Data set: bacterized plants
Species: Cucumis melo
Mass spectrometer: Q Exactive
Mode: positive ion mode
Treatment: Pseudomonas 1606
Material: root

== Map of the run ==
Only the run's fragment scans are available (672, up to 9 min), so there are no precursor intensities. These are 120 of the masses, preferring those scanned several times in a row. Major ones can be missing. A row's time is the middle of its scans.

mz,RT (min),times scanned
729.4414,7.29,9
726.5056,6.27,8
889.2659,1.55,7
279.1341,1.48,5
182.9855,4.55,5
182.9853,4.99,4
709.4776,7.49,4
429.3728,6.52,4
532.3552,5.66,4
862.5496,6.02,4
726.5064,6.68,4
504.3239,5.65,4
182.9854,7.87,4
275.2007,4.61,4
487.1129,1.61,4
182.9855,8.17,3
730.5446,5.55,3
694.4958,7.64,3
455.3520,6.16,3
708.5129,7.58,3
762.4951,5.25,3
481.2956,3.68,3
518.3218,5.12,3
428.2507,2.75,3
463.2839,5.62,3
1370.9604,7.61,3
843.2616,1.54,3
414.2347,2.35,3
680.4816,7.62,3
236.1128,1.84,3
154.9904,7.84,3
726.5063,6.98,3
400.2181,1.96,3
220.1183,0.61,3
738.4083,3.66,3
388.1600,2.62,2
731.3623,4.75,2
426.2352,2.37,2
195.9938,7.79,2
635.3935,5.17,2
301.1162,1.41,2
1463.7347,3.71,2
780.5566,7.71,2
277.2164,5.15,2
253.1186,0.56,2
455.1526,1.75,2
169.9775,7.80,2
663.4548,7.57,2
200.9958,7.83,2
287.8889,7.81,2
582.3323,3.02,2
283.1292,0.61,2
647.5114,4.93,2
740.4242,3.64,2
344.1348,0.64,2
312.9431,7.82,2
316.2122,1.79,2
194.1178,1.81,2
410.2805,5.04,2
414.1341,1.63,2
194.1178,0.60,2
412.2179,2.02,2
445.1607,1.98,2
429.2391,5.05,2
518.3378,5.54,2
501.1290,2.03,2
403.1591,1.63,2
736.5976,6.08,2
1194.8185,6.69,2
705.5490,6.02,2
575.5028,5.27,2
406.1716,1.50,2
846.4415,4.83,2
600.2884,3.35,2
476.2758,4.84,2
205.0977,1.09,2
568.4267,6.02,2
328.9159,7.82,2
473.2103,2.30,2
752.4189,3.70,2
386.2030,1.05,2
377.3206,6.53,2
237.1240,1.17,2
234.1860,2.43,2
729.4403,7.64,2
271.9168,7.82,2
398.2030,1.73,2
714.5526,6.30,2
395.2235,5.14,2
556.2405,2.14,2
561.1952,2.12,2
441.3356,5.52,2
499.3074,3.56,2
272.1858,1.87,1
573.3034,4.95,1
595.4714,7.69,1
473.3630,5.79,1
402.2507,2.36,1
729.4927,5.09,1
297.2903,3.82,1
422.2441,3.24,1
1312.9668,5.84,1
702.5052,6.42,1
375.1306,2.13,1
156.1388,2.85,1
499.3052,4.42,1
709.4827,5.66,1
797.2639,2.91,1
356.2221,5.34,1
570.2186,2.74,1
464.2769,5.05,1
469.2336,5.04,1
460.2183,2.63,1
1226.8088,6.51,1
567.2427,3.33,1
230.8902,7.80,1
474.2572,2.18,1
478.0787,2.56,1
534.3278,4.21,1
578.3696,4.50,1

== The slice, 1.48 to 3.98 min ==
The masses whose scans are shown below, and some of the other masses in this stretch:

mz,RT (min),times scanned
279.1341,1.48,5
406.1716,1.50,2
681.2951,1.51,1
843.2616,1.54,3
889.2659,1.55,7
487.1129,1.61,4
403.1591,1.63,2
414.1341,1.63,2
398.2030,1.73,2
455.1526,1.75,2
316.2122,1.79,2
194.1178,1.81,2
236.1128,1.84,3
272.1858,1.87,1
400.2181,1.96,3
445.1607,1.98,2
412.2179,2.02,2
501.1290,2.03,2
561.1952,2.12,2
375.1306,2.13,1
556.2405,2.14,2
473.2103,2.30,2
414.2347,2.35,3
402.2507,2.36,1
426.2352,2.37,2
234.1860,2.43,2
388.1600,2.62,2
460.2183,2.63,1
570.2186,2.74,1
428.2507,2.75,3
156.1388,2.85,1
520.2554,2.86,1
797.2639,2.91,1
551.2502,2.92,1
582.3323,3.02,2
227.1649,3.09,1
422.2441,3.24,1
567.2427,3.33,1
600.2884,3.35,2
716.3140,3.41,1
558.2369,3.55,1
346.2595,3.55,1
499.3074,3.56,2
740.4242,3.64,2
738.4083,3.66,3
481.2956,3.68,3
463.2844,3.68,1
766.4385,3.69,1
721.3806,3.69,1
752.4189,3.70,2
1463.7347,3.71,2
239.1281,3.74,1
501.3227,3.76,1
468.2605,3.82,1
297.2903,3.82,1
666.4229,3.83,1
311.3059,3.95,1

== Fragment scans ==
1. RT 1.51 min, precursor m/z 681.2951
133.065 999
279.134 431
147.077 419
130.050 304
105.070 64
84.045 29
By mass alone: 130.050 C5H8NO3+, 105.070 C8H9+. No confident formula. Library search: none.

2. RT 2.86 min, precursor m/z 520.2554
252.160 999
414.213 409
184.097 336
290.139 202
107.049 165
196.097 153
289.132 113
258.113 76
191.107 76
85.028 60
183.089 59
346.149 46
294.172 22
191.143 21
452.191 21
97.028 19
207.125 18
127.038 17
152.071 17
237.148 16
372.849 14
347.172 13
By mass alone: 85.028 C4H5O2+. Candidate ion formulas, none certain: C27H38NO9+, score 0.27. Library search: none.

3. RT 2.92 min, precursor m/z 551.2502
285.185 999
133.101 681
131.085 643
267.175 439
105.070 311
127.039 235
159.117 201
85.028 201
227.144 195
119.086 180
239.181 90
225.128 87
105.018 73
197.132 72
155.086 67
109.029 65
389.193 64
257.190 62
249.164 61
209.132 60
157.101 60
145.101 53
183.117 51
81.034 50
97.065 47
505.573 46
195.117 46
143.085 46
Ion formula probably C28H39O11+. Estimated probability 0.78.
Peak formulas, by exact mass: 81.034 C5H5O+; 85.028 C4H5O2+; 97.065 C6H9O+; 105.018 C3H5O4+; 105.070 C8H9+; 109.029 C6H5O2+; 119.086 C9H11+; 127.039 C6H7O3+; 131.085 C10H11+; 133.101 C10H13+; 143.085 C11H11+; 145.101 C11H13+; 155.086 C12H11+; 157.101 C12H13+; 159.117 C12H15+; 183.117 C14H15+; 195.117 C15H15+; 197.132 C15H17+; 209.132 C16H17+; 225.128 C16H17O+; 227.144 C16H19O+; 239.181 C18H23+; 249.164 C19H21+; 257.190 C18H25O+; 267.175 C19H23O+; 285.185 C19H25O2+

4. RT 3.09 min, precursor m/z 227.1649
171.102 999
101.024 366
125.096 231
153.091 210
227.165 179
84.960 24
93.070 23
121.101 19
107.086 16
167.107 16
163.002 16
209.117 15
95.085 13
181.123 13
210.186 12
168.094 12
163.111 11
Ion C13H23O3+, likely [M+H]+ of C13H22O3; structure open. Estimated probability 0.87.
Peak formulas, by exact mass: 101.024 C4H5O3+ (loss of C9H18); 125.096 C8H13O+ (loss of C5H10O2); 153.091 C9H13O2+ (loss of C4H10O); 171.102 C9H15O3+ (loss of C4H8); 227.165 C13H23O3+ (precursor)

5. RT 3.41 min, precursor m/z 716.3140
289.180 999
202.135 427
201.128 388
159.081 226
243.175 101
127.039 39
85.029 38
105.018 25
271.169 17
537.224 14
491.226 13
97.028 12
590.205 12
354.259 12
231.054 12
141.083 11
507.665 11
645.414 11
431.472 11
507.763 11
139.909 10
Candidate ion formulas, none certain: C33H50NO16+, score 0.32. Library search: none.

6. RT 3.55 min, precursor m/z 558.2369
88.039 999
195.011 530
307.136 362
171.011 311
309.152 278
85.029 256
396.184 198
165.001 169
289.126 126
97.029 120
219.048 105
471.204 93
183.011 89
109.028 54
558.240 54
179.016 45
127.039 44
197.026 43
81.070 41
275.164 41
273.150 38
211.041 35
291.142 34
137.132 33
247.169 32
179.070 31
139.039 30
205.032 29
Neutral losses: C6H10O5 to 396.184. By mass alone: 88.039 C3H6NO2+, 85.029 C4H5O2+. Candidate ion formulas, none certain: C26H40NO10S+, score 0.39. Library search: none.

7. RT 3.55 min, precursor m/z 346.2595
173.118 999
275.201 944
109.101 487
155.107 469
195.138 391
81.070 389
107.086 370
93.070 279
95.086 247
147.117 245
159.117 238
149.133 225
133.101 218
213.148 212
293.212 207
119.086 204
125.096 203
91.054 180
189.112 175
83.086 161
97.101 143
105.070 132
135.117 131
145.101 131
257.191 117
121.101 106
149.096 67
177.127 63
Ion C18H36NO5+, likely [M+NH4]+ of C18H32O5; structure open. Estimated probability 0.99. Likely class: Fatty Acyls.
Peak formulas, by exact mass: 81.070 C6H9+; 83.086 C6H11+; 91.054 C7H7+; 93.070 C7H9+; 95.086 C7H11+; 97.101 C7H13+; 105.070 C8H9+; 107.086 C8H11+; 109.101 C8H13+; 119.086 C9H11+; 121.101 C9H13+; 125.096 C8H13O+; 133.101 C10H13+; 135.117 C10H15+; 145.101 C11H13+; 147.117 C11H15+; 149.096 C10H13O+; 149.133 C11H17+; 155.107 C9H15O2+ (loss of C9H21NO3); 159.117 C12H15+; 173.118 C9H17O3+ (loss of C9H19NO2); 177.127 C12H17O+; 189.112 C9H17O4+ (loss of C9H19NO); 213.148 C12H21O3+ (loss of C6H15NO2); 257.191 C18H25O+; 275.201 C18H27O2+; 293.212 C18H29O3+ (loss of 2 H2O + NH3)

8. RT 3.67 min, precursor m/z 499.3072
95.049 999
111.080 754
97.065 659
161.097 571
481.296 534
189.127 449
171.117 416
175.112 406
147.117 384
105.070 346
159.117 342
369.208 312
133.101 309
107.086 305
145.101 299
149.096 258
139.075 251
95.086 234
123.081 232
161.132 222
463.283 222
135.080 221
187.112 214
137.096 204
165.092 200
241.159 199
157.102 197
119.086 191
Ion formula C30H43O6+; adduct and structure open. Estimated probability 1.00. Likely class: Steroids and steroid derivatives.
Peak formulas, by exact mass: 95.049 C6H7O+; 95.086 C7H11+; 97.065 C6H9O+; 105.070 C8H9+; 107.086 C8H11+; 111.080 C7H11O+; 119.086 C9H11+; 123.081 C8H11O+; 133.101 C10H13+; 135.080 C9H11O+; 137.096 C9H13O+; 139.075 C8H11O2+; 145.101 C11H13+; 147.117 C11H15+; 149.096 C10H13O+; 157.102 C12H13+; 159.117 C12H15+; 161.097 C11H13O+; 161.132 C12H17+; 165.092 C10H13O2+; 171.117 C13H15+; 175.112 C12H15O+; 187.112 C13H15O+; 189.127 C13H17O+; 241.159 C17H21O+; 369.208 C23H29O4+ (loss of C7H14O2); 463.283 C30H39O4+ (loss of 2 H2O); 481.296 C30H41O5+ (loss of H2O)

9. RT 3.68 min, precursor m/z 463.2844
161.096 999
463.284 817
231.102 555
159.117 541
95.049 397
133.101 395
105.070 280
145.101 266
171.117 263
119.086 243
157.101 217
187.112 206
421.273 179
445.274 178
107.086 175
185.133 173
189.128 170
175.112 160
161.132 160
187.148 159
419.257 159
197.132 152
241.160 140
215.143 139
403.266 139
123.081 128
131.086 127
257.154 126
Ion formula C30H39O4+; adduct and structure open. Estimated probability 0.90.
Peak formulas, by exact mass: 95.049 C6H7O+; 105.070 C8H9+; 107.086 C8H11+; 119.086 C9H11+; 123.081 C8H11O+; 131.086 C10H11+; 133.101 C10H13+; 145.101 C11H13+; 157.101 C12H13+; 159.117 C12H15+; 161.096 C11H13O+; 161.132 C12H17+; 171.117 C13H15+; 175.112 C12H15O+; 185.133 C14H17+; 187.112 C13H15O+; 187.148 C14H19+; 189.128 C13H17O+; 197.132 C15H17+; 215.143 C15H19O+; 231.102 C14H15O3+; 241.160 C17H21O+; 257.154 C17H21O2+; 403.266 C28H35O2+ (loss of C2H4O2); 419.257 C28H35O3+ (loss of C2H4O); 421.273 C28H37O3+ (loss of C2H2O); 445.274 C30H37O3+ (loss of H2O); 463.284 C30H39O4+ (precursor)

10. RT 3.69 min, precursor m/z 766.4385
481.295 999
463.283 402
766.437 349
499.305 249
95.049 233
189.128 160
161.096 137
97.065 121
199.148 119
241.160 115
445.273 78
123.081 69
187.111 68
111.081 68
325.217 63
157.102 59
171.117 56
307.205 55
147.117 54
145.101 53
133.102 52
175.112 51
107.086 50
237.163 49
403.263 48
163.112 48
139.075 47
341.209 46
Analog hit: Cucurbitacin B 2-O-beta-D-glucoside | CC(=O)OC(C)(C)C=CC(=O)C(C)(O)C1C(O)CC2(C)C3CC=C4C(CC(OC5OC(CO)C(O)C(O)C5O)C(=O)C4(C)C)C3(C)C(=O)CC12C | [M+NH4]+ | delta +28.0313 | +C2H4. Formula C40H60O13, [M+NH4]+. The scaffold is a hypothesis.
Peak formulas, by exact mass: 95.049 C6H7O+; 97.065 C6H9O+; 107.086 C8H11+; 111.081 C7H11O+; 123.081 C8H11O+; 133.102 C10H13+; 139.075 C8H11O2+; 145.101 C11H13+; 147.117 C11H15+; 157.102 C12H13+; 161.096 C11H13O+; 163.112 C11H15O+; 171.117 C13H15+; 175.112 C12H15O+; 187.111 C13H15O+; 189.128 C13H17O+; 199.148 C15H19+; 241.160 C17H21O+; 325.217 C22H29O2+; 481.295 C30H41O5+; 499.305 C30H43O6+; 766.437 C40H64NO13+ (precursor)

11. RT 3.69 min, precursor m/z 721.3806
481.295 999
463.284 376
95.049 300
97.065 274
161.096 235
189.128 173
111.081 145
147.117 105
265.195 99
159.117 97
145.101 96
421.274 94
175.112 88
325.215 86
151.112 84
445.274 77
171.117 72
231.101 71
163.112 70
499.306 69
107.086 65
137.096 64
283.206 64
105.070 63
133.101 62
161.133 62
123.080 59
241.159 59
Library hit: Cucurbitacin B 2-O-beta-D-glucoside; C38H56O13; [M+H]+; CC(=O)OC(C)(C)C=CC(=O)C(C)(O)C1C(O)CC2(C)C3CC=C4C(CC(OC5OC(CO)C(O)C(O)C5O)C(=O)C4(C)C)C3(C)C(=O)CC12C. No standard was run, so an isomer is possible. Compound class: Lipids and lipid-like molecules > Steroids and steroid derivatives.
Peak formulas, by exact mass: 95.049 C6H7O+; 97.065 C6H9O+; 105.070 C8H9+; 107.086 C8H11+; 111.081 C7H11O+; 123.080 C8H11O+; 133.101 C10H13+; 137.096 C9H13O+; 145.101 C11H13+; 147.117 C11H15+; 151.112 C10H15O+; 159.117 C12H15+; 161.096 C11H13O+; 161.133 C12H17+; 163.112 C11H15O+; 171.117 C13H15+; 175.112 C12H15O+; 189.128 C13H17O+; 231.101 C14H15O3+; 265.195 C20H25+; 283.206 C20H27O+; 325.215 C22H29O2+; 421.274 C28H37O3+; 463.284 C30H39O4+; 481.295 C30H41O5+; 499.306 C30H43O6+

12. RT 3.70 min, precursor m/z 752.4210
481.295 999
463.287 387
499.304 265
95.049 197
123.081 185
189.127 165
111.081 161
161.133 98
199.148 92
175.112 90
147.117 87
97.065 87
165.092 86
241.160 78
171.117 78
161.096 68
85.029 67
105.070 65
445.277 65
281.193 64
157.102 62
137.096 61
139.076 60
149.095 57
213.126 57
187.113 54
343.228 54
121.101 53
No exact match. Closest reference: Cucurbitacin B 2-O-beta-D-glucoside, CC(=O)OC(C)(C)C=CC(=O)C(C)(O)C1C(O)CC2(C)C3CC=C4C(CC(OC5OC(CO)C(O)C(O)C5O)C(=O)C4(C)C)C3(C)C(=O)CC12C ([M+NH4]+ 738.4059), shifted by +14.0157 (+CH2). That gives C39H58O13 ([M+NH4]+). The formula is firmer than the structure.
Peak formulas, by exact mass: 95.049 C6H7O+; 97.065 C6H9O+; 105.070 C8H9+; 111.081 C7H11O+; 121.101 C9H13+; 123.081 C8H11O+; 137.096 C9H13O+; 139.076 C8H11O2+; 147.117 C11H15+; 149.095 C10H13O+; 157.102 C12H13+; 161.096 C11H13O+; 161.133 C12H17+; 171.117 C13H15+; 175.112 C12H15O+; 187.113 C13H15O+; 189.127 C13H17O+; 199.148 C15H19+; 241.160 C17H21O+; 343.228 C22H31O3+; 481.295 C30H41O5+; 499.304 C30H43O6+

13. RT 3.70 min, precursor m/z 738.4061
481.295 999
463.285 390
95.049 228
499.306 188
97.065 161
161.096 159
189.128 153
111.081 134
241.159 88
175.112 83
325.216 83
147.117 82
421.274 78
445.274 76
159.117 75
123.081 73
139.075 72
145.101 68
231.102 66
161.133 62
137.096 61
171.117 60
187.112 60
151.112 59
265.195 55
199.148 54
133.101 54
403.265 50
Elutes with scan 11, and the two masses fit one molecule, C38H56O13, as [M+H]+ there and [M+NH4]+ here. [M+NH4]+, C38H56O13, CC(=O)OC(C)(C)C=CC(=O)C(C)(O)C1C(O)CC2(C)C3CC=C4C(CC(OC5OC(CO)C(O)C(O)C5O)C(=O)C4(C)C)C3(C)C(=O)CC12C, Cucurbitacin B 2-O-beta-D-glucoside [level 2] No standard was run, so an isomer is possible. Compound class: Lipids and lipid-like molecules / Steroids and steroid derivatives.
Peak formulas, by exact mass: 95.049 C6H7O+; 97.065 C6H9O+; 111.081 C7H11O+; 123.081 C8H11O+; 133.101 C10H13+; 137.096 C9H13O+; 139.075 C8H11O2+; 145.101 C11H13+; 147.117 C11H15+; 151.112 C10H15O+; 159.117 C12H15+; 161.096 C11H13O+; 161.133 C12H17+; 171.117 C13H15+; 175.112 C12H15O+; 187.112 C13H15O+; 189.128 C13H17O+; 199.148 C15H19+; 231.102 C14H15O3+; 241.159 C17H21O+; 265.195 C20H25+; 325.216 C22H29O2+; 403.265 C28H35O2+; 421.274 C28H37O3+; 481.295 C30H41O5+

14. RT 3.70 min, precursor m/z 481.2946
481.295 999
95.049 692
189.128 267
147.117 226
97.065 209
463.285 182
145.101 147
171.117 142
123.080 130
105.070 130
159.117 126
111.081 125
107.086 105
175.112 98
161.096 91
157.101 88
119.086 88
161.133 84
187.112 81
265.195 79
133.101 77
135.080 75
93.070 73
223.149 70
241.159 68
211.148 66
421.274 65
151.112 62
Ion formula C30H41O5+; adduct and structure open. Estimated probability 1.00. Likely class: Steroids and steroid derivatives. Possibly formed in the source.
Peak formulas, by exact mass: 93.070 C7H9+; 95.049 C6H7O+; 97.065 C6H9O+; 105.070 C8H9+; 107.086 C8H11+; 111.081 C7H11O+; 119.086 C9H11+; 123.080 C8H11O+; 133.101 C10H13+; 135.080 C9H11O+; 145.101 C11H13+; 147.117 C11H15+; 151.112 C10H15O+; 157.101 C12H13+; 159.117 C12H15+; 161.096 C11H13O+; 161.133 C12H17+; 171.117 C13H15+; 175.112 C12H15O+; 187.112 C13H15O+; 189.128 C13H17O+; 211.148 C16H19+; 223.149 C17H19+; 241.159 C17H21O+; 265.195 C20H25+; 421.274 C28H37O3+ (loss of C2H4O2); 463.285 C30H39O4+ (loss of H2O); 481.295 C30H41O5+ (precursor)

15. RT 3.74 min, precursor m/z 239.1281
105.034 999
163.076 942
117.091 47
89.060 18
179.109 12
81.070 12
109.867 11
Ion C13H19O4+, likely [M+H]+ of C13H18O4; structure open. Estimated probability 0.97. Likely class: Benzene and substituted derivatives.
Peak formulas, by exact mass: 105.034 C7H5O+ (loss of C6H14O3); 117.091 C6H13O2+ (loss of C7H6O2); 163.076 C10H11O2+ (loss of C3H8O2)

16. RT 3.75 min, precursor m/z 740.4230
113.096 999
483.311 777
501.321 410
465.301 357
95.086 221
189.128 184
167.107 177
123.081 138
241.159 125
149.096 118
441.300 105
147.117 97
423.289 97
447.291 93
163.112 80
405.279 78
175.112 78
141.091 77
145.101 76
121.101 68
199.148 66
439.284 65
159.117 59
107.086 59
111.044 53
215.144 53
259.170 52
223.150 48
Ion C38H62NO13+, likely [M+NH4]+ of C38H58O13; structure open. Estimated probability 0.99. Likely class: Steroids and steroid derivatives.
Candidates for C38H58O13 [M+NH4]+, with the chance of each: Arvenin II, CC(=O)OC(C)(C)CCC(=O)C(C)(O)C1C(O)CC2(C)C3CC=C4C(CC(OC5OC(CO)C(O)C(O)C5O)C(=O)C4(C)C)C3(C)C(=O)CC12C: 0.26; other: 0.74
Peak formulas, by exact mass: 95.086 C7H11+; 107.086 C8H11+; 111.044 C6H7O2+; 113.096 C7H13O+; 121.101 C9H13+; 123.081 C8H11O+; 141.091 C8H13O2+; 145.101 C11H13+; 147.117 C11H15+; 149.096 C10H13O+; 159.117 C12H15+; 163.112 C11H15O+; 167.107 C10H15O2+; 175.112 C12H15O+; 189.128 C13H17O+; 199.148 C15H19+; 215.144 C15H19O+; 223.150 C17H19+; 241.159 C17H21O+; 259.170 C17H23O2+; 405.279 C28H37O2+; 423.289 C28H39O3+; 439.284 C28H39O4+; 441.300 C28H41O4+; 483.311 C30H43O5+; 501.321 C30H45O6+

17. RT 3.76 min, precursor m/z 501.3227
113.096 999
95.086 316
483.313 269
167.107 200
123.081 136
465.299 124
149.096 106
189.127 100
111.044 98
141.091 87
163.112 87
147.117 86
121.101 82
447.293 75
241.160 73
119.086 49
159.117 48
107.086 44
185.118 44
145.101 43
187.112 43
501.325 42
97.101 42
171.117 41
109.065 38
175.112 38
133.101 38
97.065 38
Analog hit: Cucurbitacin IIb | CC(C)(O)CCC(=O)C(C)(O)C1C(O)CC2(C)C3CC=C4C(CC(O)C(O)C4(C)C)C3(C)C(=O)CC12C | [M+H-H2O]+ | delta -2.0157 | -H2. That gives C30H45O6+. The link is tentative.
Peak formulas, by exact mass: 95.086 C7H11+; 97.065 C6H9O+; 107.086 C8H11+; 109.065 C7H9O+; 111.044 C6H7O2+; 113.096 C7H13O+; 119.086 C9H11+; 121.101 C9H13+; 123.081 C8H11O+; 133.101 C10H13+; 141.091 C8H13O2+; 149.096 C10H13O+; 159.117 C12H15+; 163.112 C11H15O+; 167.107 C10H15O2+; 171.117 C13H15+; 175.112 C12H15O+; 185.118 C10H17O3+; 187.112 C13H15O+; 189.127 C13H17O+; 241.160 C17H21O+; 447.293 C30H39O3+ (loss of 3 H2O); 465.299 C30H41O4+ (loss of 2 H2O); 483.313 C30H43O5+ (loss of H2O); 501.325 C30H45O6+ (precursor)

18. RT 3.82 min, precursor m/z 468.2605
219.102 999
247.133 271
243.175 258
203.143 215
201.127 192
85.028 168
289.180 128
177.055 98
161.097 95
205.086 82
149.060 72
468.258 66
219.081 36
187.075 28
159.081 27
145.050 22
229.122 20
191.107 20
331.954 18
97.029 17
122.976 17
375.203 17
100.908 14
By mass alone: 85.028 C4H5O2+. Candidate ion formulas, none certain: C24H38NO8+, score 0.48. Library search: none.

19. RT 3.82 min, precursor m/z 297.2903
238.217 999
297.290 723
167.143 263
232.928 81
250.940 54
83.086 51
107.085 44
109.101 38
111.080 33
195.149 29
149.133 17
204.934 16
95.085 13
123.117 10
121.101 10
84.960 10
Ion formula C18H37N2O+; adduct and structure open. Estimated probability 1.00.
Peak formulas, by exact mass: 83.086 C6H11+; 107.085 C8H11+; 167.143 C11H19O+ (loss of C7H18N2); 238.217 C15H28NO+ (loss of C3H9N); 297.290 C18H37N2O+ (precursor)

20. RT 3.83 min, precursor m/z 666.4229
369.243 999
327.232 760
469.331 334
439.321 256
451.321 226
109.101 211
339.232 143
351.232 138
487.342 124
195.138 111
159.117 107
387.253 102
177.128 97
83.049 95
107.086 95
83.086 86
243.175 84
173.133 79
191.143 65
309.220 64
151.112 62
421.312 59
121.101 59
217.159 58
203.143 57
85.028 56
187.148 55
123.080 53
Ion C36H60NO10+, likely [M+NH4]+ of C36H56O10; structure open. Estimated probability 0.92.
Peak formulas, by exact mass: 83.049 C5H7O+; 83.086 C6H11+; 85.028 C4H5O2+; 107.086 C8H11+; 109.101 C8H13+; 121.101 C9H13+; 123.080 C8H11O+; 151.112 C10H15O+; 159.117 C12H15+; 173.133 C13H17+; 177.128 C12H17O+; 187.148 C14H19+; 191.143 C13H19O+; 195.138 C12H19O2+; 203.143 C14H19O+; 217.159 C15H21O+; 243.175 C17H23O+; 309.220 C22H29O+; 327.232 C22H31O2+; 339.232 C23H31O2+; 351.232 C24H31O2+; 369.243 C24H33O3+; 387.253 C24H35O4+; 439.321 C29H43O3+; 469.331 C30H45O4+ (loss of C6H15NO6); 487.342 C30H47O5+ (loss of C6H13NO5)

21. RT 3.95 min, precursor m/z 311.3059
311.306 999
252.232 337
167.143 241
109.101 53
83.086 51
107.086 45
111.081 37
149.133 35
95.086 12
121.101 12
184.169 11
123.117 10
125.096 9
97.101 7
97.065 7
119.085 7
Ion formula C19H39N2O+; adduct and structure open. Estimated probability 0.95.
Peak formulas, by exact mass: 83.086 C6H11+; 107.086 C8H11+; 109.101 C8H13+; 111.081 C7H11O+; 149.133 C11H17+; 167.143 C11H19O+ (loss of C8H20N2); 252.232 C16H30NO+ (loss of C3H9N); 311.306 C19H39N2O+ (precursor)

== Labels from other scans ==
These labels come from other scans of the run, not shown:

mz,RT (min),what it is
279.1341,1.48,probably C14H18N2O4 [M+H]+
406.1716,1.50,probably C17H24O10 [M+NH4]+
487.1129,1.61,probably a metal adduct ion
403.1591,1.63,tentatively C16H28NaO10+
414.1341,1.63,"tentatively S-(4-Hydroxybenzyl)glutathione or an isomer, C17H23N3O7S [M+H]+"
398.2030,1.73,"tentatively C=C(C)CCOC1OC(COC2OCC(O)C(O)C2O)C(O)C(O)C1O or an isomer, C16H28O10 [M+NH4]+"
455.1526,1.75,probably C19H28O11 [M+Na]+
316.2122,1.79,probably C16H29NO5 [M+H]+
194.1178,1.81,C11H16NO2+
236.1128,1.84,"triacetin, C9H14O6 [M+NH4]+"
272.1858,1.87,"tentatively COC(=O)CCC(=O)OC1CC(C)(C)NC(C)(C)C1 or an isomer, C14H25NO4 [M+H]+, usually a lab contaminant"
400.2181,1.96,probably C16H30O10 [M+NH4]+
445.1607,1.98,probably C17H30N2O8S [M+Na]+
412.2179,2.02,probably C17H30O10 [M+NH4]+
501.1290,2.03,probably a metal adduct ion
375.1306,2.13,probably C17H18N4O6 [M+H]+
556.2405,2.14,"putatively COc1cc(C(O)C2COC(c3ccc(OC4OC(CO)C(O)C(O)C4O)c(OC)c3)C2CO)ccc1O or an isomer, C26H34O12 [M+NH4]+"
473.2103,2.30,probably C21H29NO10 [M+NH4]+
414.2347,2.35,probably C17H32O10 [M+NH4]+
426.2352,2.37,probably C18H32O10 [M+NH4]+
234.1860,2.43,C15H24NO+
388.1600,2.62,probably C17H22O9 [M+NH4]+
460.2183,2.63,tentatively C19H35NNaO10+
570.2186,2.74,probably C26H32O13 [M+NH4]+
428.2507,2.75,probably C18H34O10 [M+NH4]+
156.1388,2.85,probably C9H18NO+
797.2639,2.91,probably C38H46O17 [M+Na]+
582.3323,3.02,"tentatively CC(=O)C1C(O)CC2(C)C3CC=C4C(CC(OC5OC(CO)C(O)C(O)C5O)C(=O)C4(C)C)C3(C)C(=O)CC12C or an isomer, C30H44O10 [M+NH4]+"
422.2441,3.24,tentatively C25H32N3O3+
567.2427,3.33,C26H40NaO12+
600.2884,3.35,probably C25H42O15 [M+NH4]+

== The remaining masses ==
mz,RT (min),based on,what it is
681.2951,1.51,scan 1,unassigned
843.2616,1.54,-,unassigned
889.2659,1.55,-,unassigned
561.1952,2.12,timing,probably [M+Na]+ of the molecule that gives 556.2405 (C26H34O12)
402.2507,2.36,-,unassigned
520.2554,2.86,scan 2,unassigned
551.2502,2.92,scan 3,tentatively C28H39O11+
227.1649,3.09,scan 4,probably C13H22O3 [M+H]+
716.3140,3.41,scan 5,unassigned
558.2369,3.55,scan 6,unassigned
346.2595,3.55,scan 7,probably C18H32O5 [M+NH4]+
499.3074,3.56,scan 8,C30H43O6+
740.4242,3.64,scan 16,probably C38H58O13 [M+NH4]+
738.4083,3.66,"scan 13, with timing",probably [M+NH4]+ of the molecule that gives 721.3806 (putatively Cucurbitacin B 2-O-beta-D-glucoside or an isomer)
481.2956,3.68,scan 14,C30H41O5+
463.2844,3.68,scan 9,C30H39O4+
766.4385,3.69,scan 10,probably C40H60O13 [M+NH4]+
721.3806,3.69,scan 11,"putatively Cucurbitacin B 2-O-beta-D-glucoside or an isomer, C38H56O13 [M+H]+"
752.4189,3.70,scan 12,probably C39H58O13 [M+NH4]+
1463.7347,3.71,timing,probably [2M+Na]+ of the molecule that gives 721.3806 (putatively Cucurbitacin B 2-O-beta-D-glucoside or an isomer)
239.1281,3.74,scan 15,probably C13H18O4 [M+H]+
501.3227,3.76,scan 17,C30H45O6+
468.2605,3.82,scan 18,unassigned
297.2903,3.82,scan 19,C18H37N2O+
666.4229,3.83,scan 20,probably C36H56O10 [M+NH4]+
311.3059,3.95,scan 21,C19H39N2O+

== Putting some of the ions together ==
- At 2.14 min, 2 masses probably come from one molecule, putatively COc1cc(C(O)C2COC(c3ccc(OC4OC(CO)C(O)C(O)C4O)c(OC)c3)C2CO)ccc1O or an isomer (C26H34O12): 556.2405 [M+NH4]+ and 561.1952 [M+Na]+.
- At 3.69 min, 3 masses probably come from one molecule, putatively Cucurbitacin B 2-O-beta-D-glucoside or an isomer (C38H56O13): 721.3806 [M+H]+, 738.4083 [M+NH4]+ and 1463.7347 [2M+Na]+.